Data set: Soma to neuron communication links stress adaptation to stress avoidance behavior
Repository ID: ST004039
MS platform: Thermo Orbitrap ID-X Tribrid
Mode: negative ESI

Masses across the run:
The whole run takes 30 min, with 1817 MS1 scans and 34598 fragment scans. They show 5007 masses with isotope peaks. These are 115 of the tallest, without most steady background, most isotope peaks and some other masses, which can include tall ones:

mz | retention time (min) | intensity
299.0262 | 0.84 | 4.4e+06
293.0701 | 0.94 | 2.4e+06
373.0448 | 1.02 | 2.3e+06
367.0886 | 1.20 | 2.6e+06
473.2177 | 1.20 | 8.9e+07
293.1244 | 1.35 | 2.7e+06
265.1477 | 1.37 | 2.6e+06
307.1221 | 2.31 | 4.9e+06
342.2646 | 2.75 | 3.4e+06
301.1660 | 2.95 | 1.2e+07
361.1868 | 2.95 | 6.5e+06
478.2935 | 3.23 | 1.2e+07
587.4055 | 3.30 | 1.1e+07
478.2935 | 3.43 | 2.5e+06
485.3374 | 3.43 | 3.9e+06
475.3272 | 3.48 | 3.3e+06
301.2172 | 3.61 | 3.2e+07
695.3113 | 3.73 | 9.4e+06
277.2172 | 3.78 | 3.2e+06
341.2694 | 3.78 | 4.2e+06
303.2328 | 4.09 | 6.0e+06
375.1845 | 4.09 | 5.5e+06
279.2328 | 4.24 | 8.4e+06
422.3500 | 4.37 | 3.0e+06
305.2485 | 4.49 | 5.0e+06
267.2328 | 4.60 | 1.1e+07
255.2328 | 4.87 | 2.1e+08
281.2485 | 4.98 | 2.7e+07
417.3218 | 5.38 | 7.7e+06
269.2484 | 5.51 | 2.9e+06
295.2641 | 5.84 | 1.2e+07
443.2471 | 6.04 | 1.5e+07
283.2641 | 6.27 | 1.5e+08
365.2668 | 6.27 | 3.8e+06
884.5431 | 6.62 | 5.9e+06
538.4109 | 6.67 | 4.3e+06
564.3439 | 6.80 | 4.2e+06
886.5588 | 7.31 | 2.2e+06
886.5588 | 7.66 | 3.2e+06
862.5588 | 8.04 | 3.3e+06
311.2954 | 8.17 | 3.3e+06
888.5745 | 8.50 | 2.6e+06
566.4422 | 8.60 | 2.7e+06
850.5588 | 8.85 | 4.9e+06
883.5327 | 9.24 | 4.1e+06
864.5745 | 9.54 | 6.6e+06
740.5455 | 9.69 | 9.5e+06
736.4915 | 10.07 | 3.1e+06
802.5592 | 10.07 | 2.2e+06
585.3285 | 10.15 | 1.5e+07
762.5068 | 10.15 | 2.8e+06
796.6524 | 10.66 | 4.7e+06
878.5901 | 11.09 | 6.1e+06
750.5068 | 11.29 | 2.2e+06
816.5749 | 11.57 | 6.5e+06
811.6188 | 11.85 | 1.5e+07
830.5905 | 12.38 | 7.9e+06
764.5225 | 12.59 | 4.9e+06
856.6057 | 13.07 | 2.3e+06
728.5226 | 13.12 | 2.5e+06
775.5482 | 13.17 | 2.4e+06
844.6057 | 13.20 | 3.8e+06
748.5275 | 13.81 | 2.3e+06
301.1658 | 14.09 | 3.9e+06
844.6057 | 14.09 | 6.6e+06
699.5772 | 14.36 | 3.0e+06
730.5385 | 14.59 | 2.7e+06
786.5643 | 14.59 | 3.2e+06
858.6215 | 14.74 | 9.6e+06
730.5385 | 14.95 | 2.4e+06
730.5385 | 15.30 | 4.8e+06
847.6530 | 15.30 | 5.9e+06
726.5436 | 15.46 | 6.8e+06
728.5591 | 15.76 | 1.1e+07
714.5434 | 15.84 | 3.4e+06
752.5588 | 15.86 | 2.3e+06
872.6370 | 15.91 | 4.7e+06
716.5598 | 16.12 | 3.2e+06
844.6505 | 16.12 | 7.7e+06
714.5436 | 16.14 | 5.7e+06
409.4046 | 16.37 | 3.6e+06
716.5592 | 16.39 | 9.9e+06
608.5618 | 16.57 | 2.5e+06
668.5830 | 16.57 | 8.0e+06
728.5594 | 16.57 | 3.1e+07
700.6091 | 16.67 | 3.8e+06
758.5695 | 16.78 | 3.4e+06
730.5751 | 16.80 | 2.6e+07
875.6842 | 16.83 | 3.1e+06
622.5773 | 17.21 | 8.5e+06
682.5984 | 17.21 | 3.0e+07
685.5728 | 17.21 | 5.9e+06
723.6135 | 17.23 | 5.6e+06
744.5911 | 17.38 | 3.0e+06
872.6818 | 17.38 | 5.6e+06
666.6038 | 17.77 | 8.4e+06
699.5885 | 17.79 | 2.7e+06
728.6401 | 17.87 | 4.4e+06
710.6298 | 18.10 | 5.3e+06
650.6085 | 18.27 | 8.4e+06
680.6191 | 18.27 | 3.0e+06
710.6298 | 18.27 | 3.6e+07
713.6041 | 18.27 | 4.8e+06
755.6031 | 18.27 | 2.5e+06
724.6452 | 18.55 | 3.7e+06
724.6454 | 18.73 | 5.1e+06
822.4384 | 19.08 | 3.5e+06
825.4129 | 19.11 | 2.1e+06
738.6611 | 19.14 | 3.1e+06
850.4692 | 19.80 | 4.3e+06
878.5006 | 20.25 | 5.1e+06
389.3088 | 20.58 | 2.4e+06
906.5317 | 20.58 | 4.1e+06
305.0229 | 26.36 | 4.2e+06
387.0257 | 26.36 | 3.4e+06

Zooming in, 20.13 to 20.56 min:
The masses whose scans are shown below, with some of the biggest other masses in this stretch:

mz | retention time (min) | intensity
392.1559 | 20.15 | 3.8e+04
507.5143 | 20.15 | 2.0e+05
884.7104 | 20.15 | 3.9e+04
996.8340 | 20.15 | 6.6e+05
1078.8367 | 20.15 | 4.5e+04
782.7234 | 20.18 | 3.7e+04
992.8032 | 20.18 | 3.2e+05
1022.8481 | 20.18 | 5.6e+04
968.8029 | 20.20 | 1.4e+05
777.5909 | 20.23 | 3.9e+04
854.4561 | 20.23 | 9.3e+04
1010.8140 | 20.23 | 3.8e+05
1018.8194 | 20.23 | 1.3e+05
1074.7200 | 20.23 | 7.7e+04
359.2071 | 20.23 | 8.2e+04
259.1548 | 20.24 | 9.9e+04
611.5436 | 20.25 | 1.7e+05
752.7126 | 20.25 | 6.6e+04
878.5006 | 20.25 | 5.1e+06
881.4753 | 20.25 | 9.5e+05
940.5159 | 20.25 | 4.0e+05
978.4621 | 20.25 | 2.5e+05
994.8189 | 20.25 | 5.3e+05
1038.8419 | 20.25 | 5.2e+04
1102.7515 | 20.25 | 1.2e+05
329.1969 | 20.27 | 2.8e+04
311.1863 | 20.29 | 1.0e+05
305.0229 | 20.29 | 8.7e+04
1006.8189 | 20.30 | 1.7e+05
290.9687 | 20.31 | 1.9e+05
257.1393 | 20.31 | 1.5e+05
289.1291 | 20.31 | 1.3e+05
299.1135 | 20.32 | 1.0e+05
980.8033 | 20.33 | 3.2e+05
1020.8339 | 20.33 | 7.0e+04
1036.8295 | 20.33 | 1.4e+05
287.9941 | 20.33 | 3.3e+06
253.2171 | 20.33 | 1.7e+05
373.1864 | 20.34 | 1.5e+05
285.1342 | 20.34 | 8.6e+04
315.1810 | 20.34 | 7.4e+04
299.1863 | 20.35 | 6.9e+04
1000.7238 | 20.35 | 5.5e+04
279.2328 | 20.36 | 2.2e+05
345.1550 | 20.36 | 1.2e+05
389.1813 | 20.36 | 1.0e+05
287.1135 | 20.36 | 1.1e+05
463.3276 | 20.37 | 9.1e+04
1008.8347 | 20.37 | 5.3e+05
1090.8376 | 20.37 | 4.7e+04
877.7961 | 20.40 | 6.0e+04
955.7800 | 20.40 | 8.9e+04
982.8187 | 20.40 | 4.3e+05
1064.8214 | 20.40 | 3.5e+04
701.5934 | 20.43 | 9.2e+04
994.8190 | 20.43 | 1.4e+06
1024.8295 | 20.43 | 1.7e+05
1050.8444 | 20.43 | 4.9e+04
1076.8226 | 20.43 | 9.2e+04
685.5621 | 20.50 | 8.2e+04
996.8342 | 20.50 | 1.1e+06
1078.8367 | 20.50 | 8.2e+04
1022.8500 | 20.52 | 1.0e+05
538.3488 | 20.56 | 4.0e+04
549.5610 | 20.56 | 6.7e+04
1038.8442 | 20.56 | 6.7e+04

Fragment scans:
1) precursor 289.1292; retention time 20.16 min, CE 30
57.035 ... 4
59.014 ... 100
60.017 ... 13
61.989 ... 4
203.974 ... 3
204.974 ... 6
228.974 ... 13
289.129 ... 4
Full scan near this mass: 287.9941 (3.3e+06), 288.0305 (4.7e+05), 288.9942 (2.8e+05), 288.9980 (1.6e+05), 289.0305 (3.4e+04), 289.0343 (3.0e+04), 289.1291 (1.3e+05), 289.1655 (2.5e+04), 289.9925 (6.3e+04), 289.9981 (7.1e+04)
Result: The ion is C13H21O7-. Another ion of the same compound would help confirm this. (p = 0.91).
Peak assignments:
  289.129 C13H21O7- (precursor)
  59.014 C2H3O2-

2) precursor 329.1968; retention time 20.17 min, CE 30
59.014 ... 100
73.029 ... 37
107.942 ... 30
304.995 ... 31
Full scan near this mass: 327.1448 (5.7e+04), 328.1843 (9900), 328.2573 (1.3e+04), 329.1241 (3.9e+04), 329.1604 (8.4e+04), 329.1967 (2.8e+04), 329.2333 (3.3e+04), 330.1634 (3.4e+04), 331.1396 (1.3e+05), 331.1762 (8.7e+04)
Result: The ion is C17H29O6-. (p = 0.91).
Peak assignments:
  73.029 C3H5O2-
  59.014 C2H3O2-

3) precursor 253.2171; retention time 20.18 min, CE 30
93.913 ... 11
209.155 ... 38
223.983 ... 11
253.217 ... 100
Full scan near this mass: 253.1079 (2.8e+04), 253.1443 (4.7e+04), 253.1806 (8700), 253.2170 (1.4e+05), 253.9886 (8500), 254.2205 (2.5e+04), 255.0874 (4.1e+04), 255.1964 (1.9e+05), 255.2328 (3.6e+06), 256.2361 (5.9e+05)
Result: The ion is C16H29O2-. Possibly formed in the source. (p = 1.00).
Peak assignments:
  253.217 C16H29O2- (precursor)
  209.155 C13H21O2- (C3H8 lost)

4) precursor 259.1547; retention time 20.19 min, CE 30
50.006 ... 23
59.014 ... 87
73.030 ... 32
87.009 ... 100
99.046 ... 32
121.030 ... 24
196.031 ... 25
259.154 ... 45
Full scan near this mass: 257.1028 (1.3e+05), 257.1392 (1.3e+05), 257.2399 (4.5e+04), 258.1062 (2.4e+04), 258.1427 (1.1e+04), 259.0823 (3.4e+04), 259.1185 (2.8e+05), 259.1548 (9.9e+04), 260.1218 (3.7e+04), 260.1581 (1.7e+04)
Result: The ion is C13H23O5-. (p = 0.99).
Peak assignments:
  259.154 C13H23O5- (precursor)
  121.030 C7H5O2-
  99.046 C5H7O2- (C8H16O3 lost)
  87.009 C3H3O3- (C10H20O2 lost)
  73.030 C3H5O2- (C10H18O3 lost)
  59.014 C2H3O2-

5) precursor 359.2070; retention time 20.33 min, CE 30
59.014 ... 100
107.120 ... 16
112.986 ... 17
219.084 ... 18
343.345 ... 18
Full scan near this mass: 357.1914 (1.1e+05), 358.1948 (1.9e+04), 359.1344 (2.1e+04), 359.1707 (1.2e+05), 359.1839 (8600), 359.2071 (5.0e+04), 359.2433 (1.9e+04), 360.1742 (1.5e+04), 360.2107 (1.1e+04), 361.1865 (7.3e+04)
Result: Tentative composition C18H31O7-. (p = 0.72) The spectrum may be mixed.
Peak assignments:
  59.014 C2H3O2-

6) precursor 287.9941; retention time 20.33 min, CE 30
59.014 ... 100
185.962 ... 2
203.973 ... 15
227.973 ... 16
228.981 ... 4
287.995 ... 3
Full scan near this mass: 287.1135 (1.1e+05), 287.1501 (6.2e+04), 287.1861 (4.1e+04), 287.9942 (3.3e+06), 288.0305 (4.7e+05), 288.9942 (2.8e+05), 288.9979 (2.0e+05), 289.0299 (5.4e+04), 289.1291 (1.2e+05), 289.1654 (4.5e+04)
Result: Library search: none. Ranked ion formulas (unconfirmed): C8H8N3O5P2- 0.34. Losses from the precursor: C2H4O2 to 227.973.

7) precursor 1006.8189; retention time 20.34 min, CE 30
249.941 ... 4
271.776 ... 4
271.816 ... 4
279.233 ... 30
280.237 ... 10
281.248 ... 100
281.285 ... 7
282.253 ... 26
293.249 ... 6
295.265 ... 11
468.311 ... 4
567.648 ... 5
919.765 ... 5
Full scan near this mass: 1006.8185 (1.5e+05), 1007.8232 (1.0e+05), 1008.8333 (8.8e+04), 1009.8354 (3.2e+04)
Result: Tentative composition C60H113NO8P-. (p = 0.64).
Peak assignments:
  295.265 C19H35O2-
  293.249 C19H33O2-
  281.285 C19H37O-
  281.248 C18H33O2-
  279.233 C18H31O2-

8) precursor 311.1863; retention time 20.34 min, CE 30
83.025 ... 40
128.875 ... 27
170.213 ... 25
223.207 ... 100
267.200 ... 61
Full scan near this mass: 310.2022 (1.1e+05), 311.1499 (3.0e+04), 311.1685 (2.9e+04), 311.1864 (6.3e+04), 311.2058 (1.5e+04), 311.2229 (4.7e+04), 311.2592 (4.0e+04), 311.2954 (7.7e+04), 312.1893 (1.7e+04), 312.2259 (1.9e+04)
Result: The ion is C17H27O5-. This scan alone may not settle the call. The spectrum may be mixed.

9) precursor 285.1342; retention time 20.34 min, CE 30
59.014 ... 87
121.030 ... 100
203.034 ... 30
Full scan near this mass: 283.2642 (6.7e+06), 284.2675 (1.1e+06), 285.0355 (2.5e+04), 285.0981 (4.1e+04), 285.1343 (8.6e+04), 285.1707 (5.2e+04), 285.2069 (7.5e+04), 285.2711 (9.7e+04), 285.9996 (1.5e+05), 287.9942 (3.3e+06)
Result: Tentative composition C14H21O6-. (p = 0.55) The spectrum may be mixed.
Peak assignments:
  121.030 C7H5O2- (C7H16O4 lost)
  59.014 C2H3O2-

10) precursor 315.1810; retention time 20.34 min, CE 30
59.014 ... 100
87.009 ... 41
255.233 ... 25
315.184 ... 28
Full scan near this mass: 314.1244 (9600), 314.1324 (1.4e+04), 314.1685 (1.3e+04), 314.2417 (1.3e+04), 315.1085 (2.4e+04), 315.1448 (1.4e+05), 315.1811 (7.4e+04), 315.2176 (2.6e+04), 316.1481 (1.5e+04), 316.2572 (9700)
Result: Tentative composition C16H27O6-. (p = 0.66) The spectrum may be mixed.
Peak assignments:
  315.184 C16H27O6- (precursor)
  87.009 C3H3O3-
  59.014 C2H3O2-

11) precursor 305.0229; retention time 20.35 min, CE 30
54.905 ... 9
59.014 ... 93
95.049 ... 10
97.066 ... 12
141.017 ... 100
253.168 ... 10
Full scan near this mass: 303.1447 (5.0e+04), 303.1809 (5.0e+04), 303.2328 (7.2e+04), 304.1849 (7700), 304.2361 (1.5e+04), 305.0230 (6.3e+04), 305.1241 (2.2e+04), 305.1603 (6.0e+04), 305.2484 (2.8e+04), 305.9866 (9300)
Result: Likely salt cluster ion: C8H12O8Na3-. This scan alone may not settle the call. (p = 0.95) The spectrum may be mixed.

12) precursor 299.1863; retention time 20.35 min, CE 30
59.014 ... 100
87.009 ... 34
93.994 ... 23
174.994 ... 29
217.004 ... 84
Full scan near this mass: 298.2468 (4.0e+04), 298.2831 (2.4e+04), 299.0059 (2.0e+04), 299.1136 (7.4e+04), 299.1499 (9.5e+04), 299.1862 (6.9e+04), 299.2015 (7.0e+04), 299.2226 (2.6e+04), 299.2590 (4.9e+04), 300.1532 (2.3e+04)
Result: Tentative composition C16H27O5-. This scan alone may not settle the call. The spectrum may be mixed.

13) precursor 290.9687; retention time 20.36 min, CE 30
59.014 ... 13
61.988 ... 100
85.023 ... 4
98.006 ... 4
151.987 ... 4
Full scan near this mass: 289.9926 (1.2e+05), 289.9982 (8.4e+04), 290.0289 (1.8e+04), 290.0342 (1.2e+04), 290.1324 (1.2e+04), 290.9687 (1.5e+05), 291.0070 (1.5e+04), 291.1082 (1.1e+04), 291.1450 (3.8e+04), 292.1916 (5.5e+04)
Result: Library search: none. Ranked ion formulas (unconfirmed): C8H5Cl2N4O4- 0.28.

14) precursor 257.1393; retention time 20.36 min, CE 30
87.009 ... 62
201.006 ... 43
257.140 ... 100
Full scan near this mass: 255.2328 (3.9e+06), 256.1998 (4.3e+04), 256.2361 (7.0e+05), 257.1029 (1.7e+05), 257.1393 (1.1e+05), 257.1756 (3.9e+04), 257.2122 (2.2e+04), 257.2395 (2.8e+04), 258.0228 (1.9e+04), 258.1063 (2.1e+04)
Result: The ion is C13H21O5-. This scan alone may not settle the call. (p = 0.95) The spectrum may be mixed.
Peak assignments:
  257.140 C13H21O5- (precursor)
  87.009 C3H3O3- (C10H18O2 lost)

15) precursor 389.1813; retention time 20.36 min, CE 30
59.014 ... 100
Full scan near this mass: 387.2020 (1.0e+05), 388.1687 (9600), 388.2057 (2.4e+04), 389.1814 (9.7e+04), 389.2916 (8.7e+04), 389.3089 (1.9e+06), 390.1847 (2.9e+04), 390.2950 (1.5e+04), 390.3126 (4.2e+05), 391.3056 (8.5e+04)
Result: Tentative composition C18H29O9-. (p = 0.67) The spectrum may be mixed.
Peak assignments:
  59.014 C2H3O2-

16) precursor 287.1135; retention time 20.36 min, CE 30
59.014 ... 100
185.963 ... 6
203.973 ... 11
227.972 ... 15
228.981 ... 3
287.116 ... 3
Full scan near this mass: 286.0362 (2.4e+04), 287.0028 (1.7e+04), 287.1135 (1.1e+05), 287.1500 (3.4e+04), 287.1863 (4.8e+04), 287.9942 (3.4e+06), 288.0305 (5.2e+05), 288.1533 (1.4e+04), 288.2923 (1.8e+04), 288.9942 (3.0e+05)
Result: Tentative composition C13H19O7-. (p = 0.56) The spectrum may be mixed.
Peak assignments:
  287.116 C13H19O7- (precursor)
  59.014 C2H3O2-

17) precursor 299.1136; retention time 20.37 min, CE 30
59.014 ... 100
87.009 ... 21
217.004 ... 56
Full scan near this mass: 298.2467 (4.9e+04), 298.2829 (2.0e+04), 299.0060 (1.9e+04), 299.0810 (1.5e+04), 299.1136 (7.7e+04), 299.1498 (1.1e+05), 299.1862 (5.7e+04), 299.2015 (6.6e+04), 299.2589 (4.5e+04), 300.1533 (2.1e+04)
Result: The ion is C14H19O7-. This scan alone may not settle the call. (p = 0.91) The spectrum may be mixed.
Peak assignments:
  87.009 C3H3O3-
  59.014 C2H3O2-

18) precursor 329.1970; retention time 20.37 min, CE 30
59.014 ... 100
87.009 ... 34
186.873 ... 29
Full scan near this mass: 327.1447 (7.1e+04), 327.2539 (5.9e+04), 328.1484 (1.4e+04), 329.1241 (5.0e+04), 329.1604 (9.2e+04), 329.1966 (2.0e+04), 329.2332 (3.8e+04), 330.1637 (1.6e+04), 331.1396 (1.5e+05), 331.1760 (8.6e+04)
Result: Tentative composition C17H29O6-. This scan alone may not settle the call. (p = 0.88) The spectrum may be mixed.
Peak assignments:
  87.009 C3H3O3-
  59.014 C2H3O2-

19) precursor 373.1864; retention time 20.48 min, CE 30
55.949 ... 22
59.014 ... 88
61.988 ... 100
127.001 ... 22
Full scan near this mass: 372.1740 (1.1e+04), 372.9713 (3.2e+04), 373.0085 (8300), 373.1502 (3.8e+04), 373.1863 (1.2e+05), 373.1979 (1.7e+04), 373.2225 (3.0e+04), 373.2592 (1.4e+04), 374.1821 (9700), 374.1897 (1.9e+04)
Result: Tentative composition C18H29O8-. This scan alone may not settle the call. Some main peaks are unassigned, so the spectrum may be mixed. The spectrum may be mixed.

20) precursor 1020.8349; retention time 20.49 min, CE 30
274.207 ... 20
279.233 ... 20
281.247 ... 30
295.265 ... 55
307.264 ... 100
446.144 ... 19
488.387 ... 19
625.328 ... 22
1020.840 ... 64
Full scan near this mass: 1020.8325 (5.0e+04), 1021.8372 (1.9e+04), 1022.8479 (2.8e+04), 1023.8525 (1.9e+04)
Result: Tentative composition C61H115NO8P-.
Peak assignments:
  1020.840 C61H115NO8P- (precursor)
  488.387 C27H55NO4P-
  307.264 C20H35O2-
  295.265 C19H35O2-
  279.233 C18H31O2-

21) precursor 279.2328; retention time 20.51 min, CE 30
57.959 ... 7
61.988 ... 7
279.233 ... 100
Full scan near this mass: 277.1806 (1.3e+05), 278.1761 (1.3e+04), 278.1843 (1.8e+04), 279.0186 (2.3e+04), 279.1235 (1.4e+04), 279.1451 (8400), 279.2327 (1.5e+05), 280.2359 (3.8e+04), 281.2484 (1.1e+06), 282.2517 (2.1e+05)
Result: The ion is C18H31O2-. This scan alone may not settle the call.

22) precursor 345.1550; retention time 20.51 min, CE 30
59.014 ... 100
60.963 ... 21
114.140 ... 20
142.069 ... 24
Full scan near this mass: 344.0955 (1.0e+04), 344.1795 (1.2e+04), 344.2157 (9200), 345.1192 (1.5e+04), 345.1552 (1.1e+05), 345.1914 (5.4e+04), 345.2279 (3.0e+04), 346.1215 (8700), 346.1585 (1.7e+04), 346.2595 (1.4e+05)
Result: Tentative composition C16H25O8-. (p = 0.85).
Peak assignments:
  59.014 C2H3O2-

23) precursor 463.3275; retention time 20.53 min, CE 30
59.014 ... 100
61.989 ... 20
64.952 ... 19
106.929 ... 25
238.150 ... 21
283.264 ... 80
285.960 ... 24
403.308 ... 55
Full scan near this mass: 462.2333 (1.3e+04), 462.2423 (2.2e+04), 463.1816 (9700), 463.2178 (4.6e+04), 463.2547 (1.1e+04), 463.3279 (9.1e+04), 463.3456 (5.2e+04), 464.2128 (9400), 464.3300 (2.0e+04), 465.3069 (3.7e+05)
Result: The ion is C24H47O8-. This scan alone may not settle the call. (p = 0.94) The spectrum may be mixed.
Peak assignments:
  283.264 C18H35O2- (C6H12O6 lost)
  59.014 C2H3O2-

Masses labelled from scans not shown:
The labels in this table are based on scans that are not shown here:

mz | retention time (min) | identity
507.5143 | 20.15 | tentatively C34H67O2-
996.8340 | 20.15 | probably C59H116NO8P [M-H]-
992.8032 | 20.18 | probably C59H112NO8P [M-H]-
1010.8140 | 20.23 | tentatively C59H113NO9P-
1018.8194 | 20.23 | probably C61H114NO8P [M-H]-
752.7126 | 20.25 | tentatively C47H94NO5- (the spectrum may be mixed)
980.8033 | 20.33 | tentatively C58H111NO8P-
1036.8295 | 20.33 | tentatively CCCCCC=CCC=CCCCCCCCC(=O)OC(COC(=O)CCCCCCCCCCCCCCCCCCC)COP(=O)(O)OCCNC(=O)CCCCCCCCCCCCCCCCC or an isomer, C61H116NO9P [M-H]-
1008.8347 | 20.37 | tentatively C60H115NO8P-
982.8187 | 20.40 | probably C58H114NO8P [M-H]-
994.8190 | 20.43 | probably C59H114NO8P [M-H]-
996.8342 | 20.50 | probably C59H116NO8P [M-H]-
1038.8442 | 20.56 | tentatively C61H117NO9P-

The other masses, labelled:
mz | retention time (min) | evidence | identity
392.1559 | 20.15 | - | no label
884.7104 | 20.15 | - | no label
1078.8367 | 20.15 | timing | probably [M-H+CH3COONa]- of the molecule that gives 996.8340 (C59H116NO8P)
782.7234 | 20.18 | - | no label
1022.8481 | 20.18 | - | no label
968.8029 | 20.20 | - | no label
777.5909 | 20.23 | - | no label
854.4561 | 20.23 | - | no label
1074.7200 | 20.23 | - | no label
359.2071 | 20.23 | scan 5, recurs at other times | tentatively C18H31O7- (the spectrum may be mixed) (perhaps background, or a peak's tail)
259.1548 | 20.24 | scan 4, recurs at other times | C13H23O5- (perhaps background, or a peak's tail)
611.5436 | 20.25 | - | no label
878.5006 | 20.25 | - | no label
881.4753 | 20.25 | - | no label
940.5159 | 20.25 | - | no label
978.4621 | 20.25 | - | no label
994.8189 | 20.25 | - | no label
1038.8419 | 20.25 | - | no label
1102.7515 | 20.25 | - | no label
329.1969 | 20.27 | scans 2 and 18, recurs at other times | C17H29O6- (perhaps background, or a peak's tail)
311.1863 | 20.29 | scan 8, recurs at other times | probably C17H27O5- (the spectrum may be mixed) (perhaps background, or a peak's tail)
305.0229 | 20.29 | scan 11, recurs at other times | probably a salt cluster ion (perhaps background, or a peak's tail)
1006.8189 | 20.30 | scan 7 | tentatively C60H113NO8P-
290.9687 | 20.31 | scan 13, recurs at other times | no label (perhaps background, or a peak's tail)
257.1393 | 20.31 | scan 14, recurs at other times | probably C13H21O5- (the spectrum may be mixed) (perhaps background, or a peak's tail)
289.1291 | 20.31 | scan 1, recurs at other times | probably C13H21O7- (perhaps background, or a peak's tail)
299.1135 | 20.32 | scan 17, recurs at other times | probably C14H19O7- (the spectrum may be mixed) (perhaps background, or a peak's tail)
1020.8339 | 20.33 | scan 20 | tentatively C61H115NO8P-
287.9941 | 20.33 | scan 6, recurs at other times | no label (perhaps background, or a peak's tail)
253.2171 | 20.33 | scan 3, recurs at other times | C16H29O2- (perhaps background, or a peak's tail)
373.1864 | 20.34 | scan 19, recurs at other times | tentatively C18H29O8- (the spectrum may be mixed) (perhaps background, or a peak's tail)
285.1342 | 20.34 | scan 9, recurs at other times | tentatively C14H21O6- (the spectrum may be mixed) (perhaps background, or a peak's tail)
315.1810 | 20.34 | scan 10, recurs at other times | tentatively C16H27O6- (the spectrum may be mixed) (perhaps background, or a peak's tail)
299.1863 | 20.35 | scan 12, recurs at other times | tentatively C16H27O5- (the spectrum may be mixed) (perhaps background, or a peak's tail)
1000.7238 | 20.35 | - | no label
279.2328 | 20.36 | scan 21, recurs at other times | probably C18H31O2- (perhaps background, or a peak's tail)
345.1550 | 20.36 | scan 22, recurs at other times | tentatively C16H25O8- (perhaps background, or a peak's tail)
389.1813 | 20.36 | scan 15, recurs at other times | tentatively C18H29O9- (the spectrum may be mixed) (perhaps background, or a peak's tail)
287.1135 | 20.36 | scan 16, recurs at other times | tentatively C13H19O7- (the spectrum may be mixed) (perhaps background, or a peak's tail)
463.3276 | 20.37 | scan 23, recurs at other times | probably C24H47O8- (the spectrum may be mixed) (perhaps background, or a peak's tail)
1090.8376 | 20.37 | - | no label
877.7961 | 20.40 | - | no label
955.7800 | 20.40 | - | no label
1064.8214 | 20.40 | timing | probably [M-H+CH3COONa]- of the molecule that gives 982.8187 (C58H114NO8P)
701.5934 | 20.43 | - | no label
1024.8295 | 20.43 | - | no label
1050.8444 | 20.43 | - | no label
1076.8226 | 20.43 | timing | probably [M-H+CH3COONa]- of the molecule that gives 994.8190 (C59H114NO8P)
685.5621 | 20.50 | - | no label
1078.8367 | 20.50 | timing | probably [M-H+CH3COONa]- of the molecule that gives 996.8342 (C59H116NO8P)
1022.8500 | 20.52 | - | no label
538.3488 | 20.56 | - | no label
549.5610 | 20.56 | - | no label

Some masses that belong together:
- At 20.15 min, 2 masses probably come from one molecule, C59H116NO8P: 996.8340 [M-H]- and 1078.8367 [M-H+CH3COONa]-.
- At 20.40 min, 2 masses probably come from one molecule, C58H114NO8P: 982.8187 [M-H]- and 1064.8214 [M-H+CH3COONa]-.
- At 20.43 min, 2 masses probably come from one molecule, C59H114NO8P: 994.8190 [M-H]- and 1076.8226 [M-H+CH3COONa]-.
- At 20.50 min, 2 masses probably come from one molecule, C59H116NO8P: 996.8342 [M-H]- and 1078.8367 [M-H+CH3COONa]-.